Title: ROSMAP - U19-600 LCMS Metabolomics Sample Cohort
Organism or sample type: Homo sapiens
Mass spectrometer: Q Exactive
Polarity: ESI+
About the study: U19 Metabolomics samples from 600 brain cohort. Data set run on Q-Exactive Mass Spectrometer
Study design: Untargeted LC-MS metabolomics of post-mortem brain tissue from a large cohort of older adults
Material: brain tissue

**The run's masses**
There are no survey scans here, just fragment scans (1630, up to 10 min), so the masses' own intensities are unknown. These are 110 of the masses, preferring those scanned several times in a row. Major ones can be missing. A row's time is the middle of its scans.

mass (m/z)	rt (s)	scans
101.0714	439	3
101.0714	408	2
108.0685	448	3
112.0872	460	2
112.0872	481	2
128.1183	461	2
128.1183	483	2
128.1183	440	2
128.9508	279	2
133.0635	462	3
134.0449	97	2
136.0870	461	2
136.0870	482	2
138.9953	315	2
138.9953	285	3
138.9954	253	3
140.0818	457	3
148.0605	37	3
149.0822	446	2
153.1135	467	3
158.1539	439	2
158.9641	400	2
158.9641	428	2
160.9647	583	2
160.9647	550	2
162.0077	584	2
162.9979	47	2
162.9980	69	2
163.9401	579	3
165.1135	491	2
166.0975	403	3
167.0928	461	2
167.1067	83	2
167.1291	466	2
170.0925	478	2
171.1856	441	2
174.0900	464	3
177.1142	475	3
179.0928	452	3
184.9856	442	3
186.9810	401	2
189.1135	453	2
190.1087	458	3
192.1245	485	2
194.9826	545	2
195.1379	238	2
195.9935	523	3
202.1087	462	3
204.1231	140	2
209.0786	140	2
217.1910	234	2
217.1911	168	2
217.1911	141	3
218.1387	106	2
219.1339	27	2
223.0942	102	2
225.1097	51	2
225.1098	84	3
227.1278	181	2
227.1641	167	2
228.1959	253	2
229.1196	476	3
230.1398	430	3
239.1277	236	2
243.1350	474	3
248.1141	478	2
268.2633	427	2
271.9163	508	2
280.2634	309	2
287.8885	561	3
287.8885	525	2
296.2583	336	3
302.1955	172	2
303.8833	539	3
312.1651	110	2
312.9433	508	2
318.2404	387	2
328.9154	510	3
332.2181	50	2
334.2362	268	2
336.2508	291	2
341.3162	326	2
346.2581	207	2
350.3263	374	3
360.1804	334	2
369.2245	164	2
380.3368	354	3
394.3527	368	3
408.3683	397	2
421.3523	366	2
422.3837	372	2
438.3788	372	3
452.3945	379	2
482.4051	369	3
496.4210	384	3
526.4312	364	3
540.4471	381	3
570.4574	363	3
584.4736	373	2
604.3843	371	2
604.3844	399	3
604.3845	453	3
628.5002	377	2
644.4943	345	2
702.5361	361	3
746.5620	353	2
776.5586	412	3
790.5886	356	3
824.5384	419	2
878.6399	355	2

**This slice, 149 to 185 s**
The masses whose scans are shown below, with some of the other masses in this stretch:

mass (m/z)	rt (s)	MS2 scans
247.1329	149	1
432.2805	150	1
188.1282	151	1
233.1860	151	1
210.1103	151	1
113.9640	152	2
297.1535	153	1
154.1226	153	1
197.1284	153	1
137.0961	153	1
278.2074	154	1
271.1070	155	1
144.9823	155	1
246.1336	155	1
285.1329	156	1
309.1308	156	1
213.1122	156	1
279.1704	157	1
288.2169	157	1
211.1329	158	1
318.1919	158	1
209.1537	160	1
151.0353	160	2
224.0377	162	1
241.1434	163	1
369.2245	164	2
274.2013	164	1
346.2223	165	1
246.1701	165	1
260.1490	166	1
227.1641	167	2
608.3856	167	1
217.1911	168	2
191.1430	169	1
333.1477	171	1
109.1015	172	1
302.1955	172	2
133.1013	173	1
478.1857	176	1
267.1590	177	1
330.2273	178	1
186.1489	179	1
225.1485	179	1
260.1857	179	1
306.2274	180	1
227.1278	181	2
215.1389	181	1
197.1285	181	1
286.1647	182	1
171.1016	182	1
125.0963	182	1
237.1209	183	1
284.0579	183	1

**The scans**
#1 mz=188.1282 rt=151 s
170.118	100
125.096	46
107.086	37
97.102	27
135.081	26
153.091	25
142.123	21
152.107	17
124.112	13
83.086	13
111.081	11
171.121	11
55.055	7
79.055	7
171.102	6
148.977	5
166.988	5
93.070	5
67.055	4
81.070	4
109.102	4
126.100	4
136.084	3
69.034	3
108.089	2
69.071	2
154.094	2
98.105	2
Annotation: [M+H]+ of C9H17NO3; best candidate, uncertain: 9-amino-9-oxononanoic acid, NC(=O)CCCCCCCC(=O)O.
Annotated peaks:
  55.055 = C4H7+
  67.055 = C5H7+
  79.055 = C6H7+
  81.070 = C6H9+
  83.086 = C6H11+
  93.070 = C7H9+
  97.102 = C7H13+ (loss of C2H5NO3)
  107.086 = C8H11+
  111.081 = C7H11O+ (loss of C2H7NO2)
  124.112 = C8H14N+ (loss of CH2O2 + H2O)
  125.096 = C8H13O+ (loss of CH5NO2)
  135.081 = C9H11O+ (loss of 2 H2O + NH3)
  142.123 = C8H16NO+ (loss of CH2O2)
  152.107 = C9H14NO+ (loss of 2 H2O)
  153.091 = C9H13O2+ (loss of H2O + NH3)
  170.118 = C9H16NO2+ (loss of H2O)
  171.102 = C9H15O3+ (loss of NH3)
Chance of each structure for C9H17NO3 [M+H]+:
  9-amino-9-oxononanoic acid, NC(=O)CCCCCCCC(=O)O (52%)
  8-amino-7-oxononanoic acid, CC(N)C(=O)CCCCCC(=O)O (7%)
  8-amino-2-methyl-8-oxooctanoic acid, CC(CCCCCC(N)=O)C(=O)O (5%)
  not listed (36%)

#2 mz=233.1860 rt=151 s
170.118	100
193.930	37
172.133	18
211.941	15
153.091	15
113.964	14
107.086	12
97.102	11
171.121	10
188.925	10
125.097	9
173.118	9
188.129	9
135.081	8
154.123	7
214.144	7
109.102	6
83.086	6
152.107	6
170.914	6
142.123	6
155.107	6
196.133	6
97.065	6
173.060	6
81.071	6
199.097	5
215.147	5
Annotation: Tentative composition C11H25N2O3+. Another ion of the same compound would help confirm this.
Annotated peaks:
  81.071 = C6H9+
  83.086 = C6H11+
  97.065 = C6H9O+
  97.102 = C7H13+
  107.086 = C8H11+
  109.102 = C8H13+
  125.097 = C8H13O+
  142.123 = C8H16NO+ (loss of C3H9NO2)
  152.107 = C9H14NO+
  154.123 = C9H16NO+
  155.107 = C9H15O2+
  170.118 = C9H16NO2+
  172.133 = C9H18NO2+ (loss of C2H7NO)
  173.118 = C9H17O3+ (loss of C2H8N2)
  188.129 = C9H18NO3+ (loss of C2H7N)

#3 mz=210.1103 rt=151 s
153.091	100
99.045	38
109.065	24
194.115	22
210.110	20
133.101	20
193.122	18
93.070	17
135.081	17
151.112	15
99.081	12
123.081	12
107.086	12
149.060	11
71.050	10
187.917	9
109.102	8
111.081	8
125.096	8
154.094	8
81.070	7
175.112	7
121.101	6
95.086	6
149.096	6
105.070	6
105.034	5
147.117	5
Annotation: Elutes with scan 1, and together they fit one molecule, C9H17NO3, as [M+H]+ there and [M+Na]+ here. Going by this scan only: By mass alone: 125.096 C8H13O+, 111.081 C7H11O+, 109.102 C8H13+, 99.081 C6H11O+, 99.045 C5H7O2+, 95.086 C7H11+, 81.070 C6H9+.

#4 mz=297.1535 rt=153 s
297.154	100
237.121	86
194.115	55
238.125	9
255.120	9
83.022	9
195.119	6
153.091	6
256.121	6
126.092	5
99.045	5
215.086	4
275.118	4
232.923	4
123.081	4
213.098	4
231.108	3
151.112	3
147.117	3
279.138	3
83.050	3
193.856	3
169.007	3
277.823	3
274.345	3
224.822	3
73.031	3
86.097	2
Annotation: By mass alone: 153.091 C9H13O2+, 126.092 C7H12NO+.

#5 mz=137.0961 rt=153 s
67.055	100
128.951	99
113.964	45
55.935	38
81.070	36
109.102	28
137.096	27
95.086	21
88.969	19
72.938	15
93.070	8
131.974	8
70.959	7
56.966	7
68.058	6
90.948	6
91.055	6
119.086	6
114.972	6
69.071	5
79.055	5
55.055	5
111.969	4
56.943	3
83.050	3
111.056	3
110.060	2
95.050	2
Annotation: Likely formula C9H12O ([M+H]+, ion C9H13O+). Much of the strong signal is not assigned to this ion.

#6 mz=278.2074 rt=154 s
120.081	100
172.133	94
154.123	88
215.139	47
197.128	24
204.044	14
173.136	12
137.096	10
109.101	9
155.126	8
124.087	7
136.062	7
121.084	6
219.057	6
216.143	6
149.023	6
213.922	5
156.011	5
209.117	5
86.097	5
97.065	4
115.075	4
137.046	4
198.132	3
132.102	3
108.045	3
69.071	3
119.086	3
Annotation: Ranked ion formulas (unconfirmed): C12H28N3O4+, score 0.54. Assuming C12H28N3O4+: assigned product ions: 215.139 C10H19N2O3+, 197.128 C10H17N2O2+, 172.133 C9H18NO2+, 154.123 C9H16NO+, 137.096 C9H13O+, 124.087 C6H10N3+, 120.081 C8H10N+, 115.075 C6H11O2+, 109.101 C8H13+, 97.065 C6H9O+, 86.097 C5H12N+.

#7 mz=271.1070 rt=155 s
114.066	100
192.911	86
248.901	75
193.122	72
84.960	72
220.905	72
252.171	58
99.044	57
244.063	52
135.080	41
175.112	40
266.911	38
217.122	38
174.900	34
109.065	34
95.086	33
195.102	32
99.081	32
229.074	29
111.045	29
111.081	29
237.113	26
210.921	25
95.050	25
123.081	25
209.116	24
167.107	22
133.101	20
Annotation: By mass alone: 135.080 C9H11O+, 133.101 C10H13+, 123.081 C8H11O+, 114.066 C4H8N3O+, 111.081 C7H11O+, 111.045 C6H7O2+, 109.065 C7H9O+, 99.081 C6H11O+, 99.044 C5H7O2+, 95.086 C7H11+, 95.050 C6H7O+.

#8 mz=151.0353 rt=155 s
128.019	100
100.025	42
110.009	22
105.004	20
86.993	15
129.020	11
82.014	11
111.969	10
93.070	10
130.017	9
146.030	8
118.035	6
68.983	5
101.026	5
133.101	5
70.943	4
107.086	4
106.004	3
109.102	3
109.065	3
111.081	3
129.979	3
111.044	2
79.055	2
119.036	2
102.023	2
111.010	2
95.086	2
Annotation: Likely magnesium adduct ion: MgC5H7N2O2+.

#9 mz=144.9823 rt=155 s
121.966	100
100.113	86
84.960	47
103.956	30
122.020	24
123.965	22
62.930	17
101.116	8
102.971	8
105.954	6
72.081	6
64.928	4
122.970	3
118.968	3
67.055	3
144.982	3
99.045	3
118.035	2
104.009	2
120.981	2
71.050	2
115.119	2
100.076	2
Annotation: Reads as inorganic or metal-containing ion.

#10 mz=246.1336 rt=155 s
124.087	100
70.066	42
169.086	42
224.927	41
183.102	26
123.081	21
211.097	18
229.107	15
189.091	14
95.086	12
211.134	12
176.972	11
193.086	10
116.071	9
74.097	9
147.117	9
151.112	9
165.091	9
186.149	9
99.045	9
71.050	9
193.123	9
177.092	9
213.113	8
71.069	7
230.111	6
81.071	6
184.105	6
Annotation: Composition C11H20NO5+; not identified further.

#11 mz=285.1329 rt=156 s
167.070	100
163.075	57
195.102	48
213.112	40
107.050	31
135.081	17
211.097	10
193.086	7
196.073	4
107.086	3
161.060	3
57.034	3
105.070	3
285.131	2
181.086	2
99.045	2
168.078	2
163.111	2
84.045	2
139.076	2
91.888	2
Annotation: Likely formula C14H20O6 ([M+H]+, ion C14H21O6+).
Annotated peaks:
  107.050 = C7H7O+
  135.081 = C9H11O+
  163.075 = C10H11O2+
  167.070 = C9H11O3+
  193.086 = C11H13O3+ (loss of C3H8O3)
  195.102 = C11H15O3+ (loss of C3H6O3)
  211.097 = C11H15O4+ (loss of C3H6O2)
  213.112 = C11H17O4+ (loss of C3H4O2)
  285.131 = precursor

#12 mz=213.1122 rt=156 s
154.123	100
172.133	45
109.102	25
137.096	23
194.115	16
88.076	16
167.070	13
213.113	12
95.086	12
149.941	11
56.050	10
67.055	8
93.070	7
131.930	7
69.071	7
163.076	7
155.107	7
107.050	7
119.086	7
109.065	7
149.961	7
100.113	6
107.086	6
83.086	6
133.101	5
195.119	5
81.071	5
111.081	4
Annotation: Likely formula C11H16O4 ([M+H]+, ion C11H17O4+). Much of the strong signal is not assigned to this ion.

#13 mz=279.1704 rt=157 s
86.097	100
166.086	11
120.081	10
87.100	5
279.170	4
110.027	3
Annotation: [M+H]+ of C15H22N2O3; a weak lead is H-Leu-Phe-OH, CC(C)CC(N)C(=O)NC(Cc1ccccc1)C(=O)O or something close to it.
Annotated peaks:
  86.097 = C5H12N+
  120.081 = C8H10N+
  166.086 = C9H12NO2+
  279.170 = precursor

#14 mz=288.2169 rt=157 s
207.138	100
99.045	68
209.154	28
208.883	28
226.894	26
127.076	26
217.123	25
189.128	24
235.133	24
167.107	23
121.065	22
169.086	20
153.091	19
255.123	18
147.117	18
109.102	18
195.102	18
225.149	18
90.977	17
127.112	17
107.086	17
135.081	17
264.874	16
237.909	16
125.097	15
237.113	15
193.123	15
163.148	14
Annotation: Likely formula C15H26O4 ([M+NH4]+, ion C15H30NO4+).
Annotated peaks:
  99.045 = C5H7O2+
  107.086 = C8H11+
  109.102 = C8H13+
  121.065 = C8H9O+
  125.097 = C8H13O+
  127.076 = C7H11O2+
  127.112 = C8H15O+
  135.081 = C9H11O+
  147.117 = C11H15+
  153.091 = C9H13O2+
  163.148 = C12H19+
  189.128 = C13H17O+
  193.123 = C12H17O2+
  207.138 = C13H19O2+
  209.154 = C13H21O2+
  225.149 = C13H21O3+

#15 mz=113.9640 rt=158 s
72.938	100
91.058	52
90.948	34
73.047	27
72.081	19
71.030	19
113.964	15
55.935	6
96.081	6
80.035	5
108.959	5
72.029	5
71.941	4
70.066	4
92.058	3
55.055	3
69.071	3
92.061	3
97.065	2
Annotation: Likely iron adduct ion: FeC2H4NO+.

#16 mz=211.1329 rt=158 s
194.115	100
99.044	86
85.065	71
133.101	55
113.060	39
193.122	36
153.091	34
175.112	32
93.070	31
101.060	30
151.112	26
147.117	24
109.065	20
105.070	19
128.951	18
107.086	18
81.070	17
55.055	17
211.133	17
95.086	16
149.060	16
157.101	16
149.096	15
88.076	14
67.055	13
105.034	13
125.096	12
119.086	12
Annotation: Likely formula C12H18O3 ([M+H]+, ion C12H19O3+).
Annotated peaks:
  55.055 = C4H7+
  67.055 = C5H7+
  81.070 = C6H9+
  85.065 = C5H9O+
  93.070 = C7H9+
  95.086 = C7H11+
  99.044 = C5H7O2+
  101.060 = C5H9O2+
  105.034 = C7H5O+
  105.070 = C8H9+
  107.086 = C8H11+
  109.065 = C7H9O+
  113.060 = C6H9O2+ (loss of C6H10O)
  119.086 = C9H11+ (loss of C3H8O3)
  125.096 = C8H13O+ (loss of C4H6O2)
  133.101 = C10H13+ (loss of C2H6O3)
  147.117 = C11H15+ (loss of CH2O2 + H2O)
  149.060 = C9H9O2+
  149.096 = C10H13O+ (loss of C2H6O2)
  151.112 = C10H15O+ (loss of C2H4O2)
  153.091 = C9H13O2+ (loss of C3H6O)
  157.101 = C12H13+ (loss of 3 H2O)
  175.112 = C12H15O+ (loss of 2 H2O)
  193.122 = C12H17O2+ (loss of H2O)
  211.133 = precursor

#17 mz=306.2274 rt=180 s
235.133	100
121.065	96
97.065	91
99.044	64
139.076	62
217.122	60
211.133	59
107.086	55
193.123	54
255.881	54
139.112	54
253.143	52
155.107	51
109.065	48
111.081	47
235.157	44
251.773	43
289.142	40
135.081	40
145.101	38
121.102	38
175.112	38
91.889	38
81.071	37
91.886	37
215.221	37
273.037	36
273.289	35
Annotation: Tentative composition C15H32NO5+. A better scan would help confirm this.
Annotated peaks:
  81.071 = C6H9+
  97.065 = C6H9O+
  99.044 = C5H7O2+
  107.086 = C8H11+
  109.065 = C7H9O+
  111.081 = C7H11O+
  121.065 = C8H9O+
  121.102 = C9H13+
  135.081 = C9H11O+
  139.076 = C8H11O2+
  139.112 = C9H15O+
  145.101 = C11H13+
  155.107 = C9H15O2+
  175.112 = C12H15O+
  193.123 = C12H17O2+
  211.133 = C12H19O3+

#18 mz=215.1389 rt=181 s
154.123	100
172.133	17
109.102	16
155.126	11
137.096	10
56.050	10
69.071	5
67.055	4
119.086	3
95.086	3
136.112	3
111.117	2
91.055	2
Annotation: Likely Dethiobiotin, CC1NC(=O)NC1CCCCCC(=O)O (C10H18N2O3, [M+H]+).
Annotated peaks:
  56.050 = C3H6N+
  67.055 = C5H7+
  69.071 = C5H9+
  109.102 = C8H13+
  137.096 = C9H13O+ (loss of CH6N2O2)
  154.123 = C9H16NO+ (loss of CH3NO2)
  172.133 = C9H18NO2+ (loss of HNCO)
Chance of each structure for C10H18N2O3 [M+H]+:
  Dethiobiotin, CC1NC(=O)NC1CCCCCC(=O)O (78%)
  not listed (22%)

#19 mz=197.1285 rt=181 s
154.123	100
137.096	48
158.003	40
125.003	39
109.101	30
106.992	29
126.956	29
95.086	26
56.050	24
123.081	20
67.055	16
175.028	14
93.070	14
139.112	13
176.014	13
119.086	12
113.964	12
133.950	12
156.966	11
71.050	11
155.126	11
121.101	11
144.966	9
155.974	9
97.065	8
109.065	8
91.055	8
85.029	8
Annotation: Tentative composition C10H17N2O2+.
Annotated peaks:
  56.050 = C3H6N+
  67.055 = C5H7+
  71.050 = C4H7O+
  85.029 = C4H5O2+
  91.055 = C7H7+
  93.070 = C7H9+
  95.086 = C7H11+
  97.065 = C6H9O+
  109.065 = C7H9O+ (loss of C3H8N2O)
  109.101 = C8H13+ (loss of C2H4N2O2)
  119.086 = C9H11+ (loss of CH6N2O2)
  121.101 = C9H13+ (loss of CH4N2O2)
  123.081 = C8H11O+ (loss of C2H6N2O)
  137.096 = C9H13O+ (loss of CH4N2O)
  139.112 = C9H15O+ (loss of CH2N2O)
  154.123 = C9H16NO+ (loss of HNCO)

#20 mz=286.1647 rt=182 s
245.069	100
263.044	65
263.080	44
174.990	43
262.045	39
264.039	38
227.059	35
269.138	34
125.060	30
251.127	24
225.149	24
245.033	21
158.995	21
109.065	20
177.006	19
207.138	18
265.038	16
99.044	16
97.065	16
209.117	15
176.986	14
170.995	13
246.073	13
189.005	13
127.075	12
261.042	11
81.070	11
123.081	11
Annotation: Tentative composition C14H24NO5+. Much of the strong signal is not assigned to this ion.

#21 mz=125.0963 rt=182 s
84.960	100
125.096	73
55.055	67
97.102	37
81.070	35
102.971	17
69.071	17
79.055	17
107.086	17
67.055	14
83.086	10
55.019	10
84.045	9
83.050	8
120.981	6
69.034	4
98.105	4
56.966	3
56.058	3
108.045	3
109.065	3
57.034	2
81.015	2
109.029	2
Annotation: Likely formula C8H12O ([M+H]+, ion C8H13O+).
Annotated peaks:
  55.019 = C3H3O+ (loss of C5H10)
  55.055 = C4H7+ (loss of C4H6O)
  67.055 = C5H7+ (loss of C3H6O)
  69.071 = C5H9+ (loss of C3H4O)
  79.055 = C6H7+ (loss of C2H6O)
  81.070 = C6H9+ (loss of C2H4O)
  83.050 = C5H7O+ (loss of C3H6)
  83.086 = C6H11+ (loss of C2H2O)
  97.102 = C7H13+ (loss of CO)
  107.086 = C8H11+ (loss of H2O)
  125.096 = precursor

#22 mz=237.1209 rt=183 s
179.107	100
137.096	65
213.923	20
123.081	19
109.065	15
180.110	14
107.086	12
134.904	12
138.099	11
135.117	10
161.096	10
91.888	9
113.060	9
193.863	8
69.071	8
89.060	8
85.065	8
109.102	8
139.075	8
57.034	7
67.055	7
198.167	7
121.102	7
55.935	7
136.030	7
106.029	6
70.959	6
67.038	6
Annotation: Appears at about the same time as scan 18, and together they fit one molecule, C10H18N2O3, as [M+H]+ there and [M+Na]+ here. That would make the ion C10H18N2NaO3+.

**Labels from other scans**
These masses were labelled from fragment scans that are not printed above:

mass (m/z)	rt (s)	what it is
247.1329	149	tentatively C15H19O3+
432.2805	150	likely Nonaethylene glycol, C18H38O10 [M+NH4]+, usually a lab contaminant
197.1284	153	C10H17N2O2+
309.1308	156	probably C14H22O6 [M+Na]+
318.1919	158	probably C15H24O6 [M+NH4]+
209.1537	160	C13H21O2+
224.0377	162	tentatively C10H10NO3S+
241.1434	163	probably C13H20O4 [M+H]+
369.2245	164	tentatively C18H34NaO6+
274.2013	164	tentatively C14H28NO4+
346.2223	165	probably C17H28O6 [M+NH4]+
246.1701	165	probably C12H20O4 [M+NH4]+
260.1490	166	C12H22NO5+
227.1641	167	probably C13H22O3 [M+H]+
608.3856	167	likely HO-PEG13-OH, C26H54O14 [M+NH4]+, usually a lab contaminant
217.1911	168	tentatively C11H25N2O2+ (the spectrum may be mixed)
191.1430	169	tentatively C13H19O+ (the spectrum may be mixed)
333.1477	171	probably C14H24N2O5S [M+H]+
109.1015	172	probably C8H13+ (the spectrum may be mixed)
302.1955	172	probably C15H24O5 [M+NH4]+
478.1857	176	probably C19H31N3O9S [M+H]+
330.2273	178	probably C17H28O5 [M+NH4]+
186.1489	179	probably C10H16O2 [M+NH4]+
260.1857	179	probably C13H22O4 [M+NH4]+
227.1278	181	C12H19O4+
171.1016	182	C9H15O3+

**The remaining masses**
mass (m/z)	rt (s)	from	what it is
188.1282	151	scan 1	tentatively 9-amino-9-oxononanoic acid, C9H17NO3 [M+H]+
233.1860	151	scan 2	tentatively C11H25N2O3+
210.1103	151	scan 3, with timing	probably [M+Na]+ of the molecule that gives 188.1282 (tentatively 9-amino-9-oxononanoic acid)
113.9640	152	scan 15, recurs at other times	probably an iron adduct ion (perhaps background, or a peak's tail)
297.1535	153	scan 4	unknown
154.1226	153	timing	probably [M+NH4]+ of the molecule that gives 137.0961 (C9H12O)
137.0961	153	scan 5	probably C9H12O [M+H]+ (the spectrum may be mixed)
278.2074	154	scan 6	unknown
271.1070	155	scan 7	unknown
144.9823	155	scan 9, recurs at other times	probably an inorganic or metal-containing ion (perhaps background, or a peak's tail)
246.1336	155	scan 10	probably C11H20NO5+
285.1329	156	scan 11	probably C14H20O6 [M+H]+
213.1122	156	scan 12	probably C11H16O4 [M+H]+ (the spectrum may be mixed)
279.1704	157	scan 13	tentatively H-Leu-Phe-OH or an isomer, C15H22N2O3 [M+H]+
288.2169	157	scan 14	probably C15H26O4 [M+NH4]+
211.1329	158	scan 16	probably C12H18O3 [M+H]+
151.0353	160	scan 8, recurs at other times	probably a magnesium adduct ion (perhaps background, or a peak's tail)
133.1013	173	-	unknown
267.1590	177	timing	probably [M+H-H2O]+ of the molecule that gives 302.1955 (C15H24O5)
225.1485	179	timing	probably [M+H-H2O]+ of the molecule that gives 260.1857 (C13H22O4)
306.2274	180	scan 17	tentatively C15H32NO5+
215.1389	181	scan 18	likely Dethiobiotin, C10H18N2O3 [M+H]+
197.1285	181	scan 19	tentatively C10H17N2O2+
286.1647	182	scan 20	tentatively C14H24NO5+ (the spectrum may be mixed)
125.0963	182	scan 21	probably C8H12O [M+H]+
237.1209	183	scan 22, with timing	probably [M+Na]+ of the molecule that gives 215.1389 (likely Dethiobiotin)
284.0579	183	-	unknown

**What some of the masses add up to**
- At 151 s, 2 masses probably come from one molecule, tentatively 9-amino-9-oxononanoic acid (C9H17NO3): 188.1282 [M+H]+ and 210.1103 [M+Na]+.
- At 153 s, 2 masses probably come from one molecule, C9H12O: 137.0961 [M+H]+ and 154.1226 [M+NH4]+.
- At 172 s, 2 masses probably come from one molecule, C15H24O5: 302.1955 [M+NH4]+ and 267.1590 [M+H-H2O]+.
- At 179 s, 2 masses probably come from one molecule, C13H22O4: 260.1857 [M+NH4]+ and 225.1485 [M+H-H2O]+.
- At 181 s, 2 masses probably come from one molecule, likely Dethiobiotin (C10H18N2O3): 215.1389 [M+H]+ and 237.1209 [M+Na]+.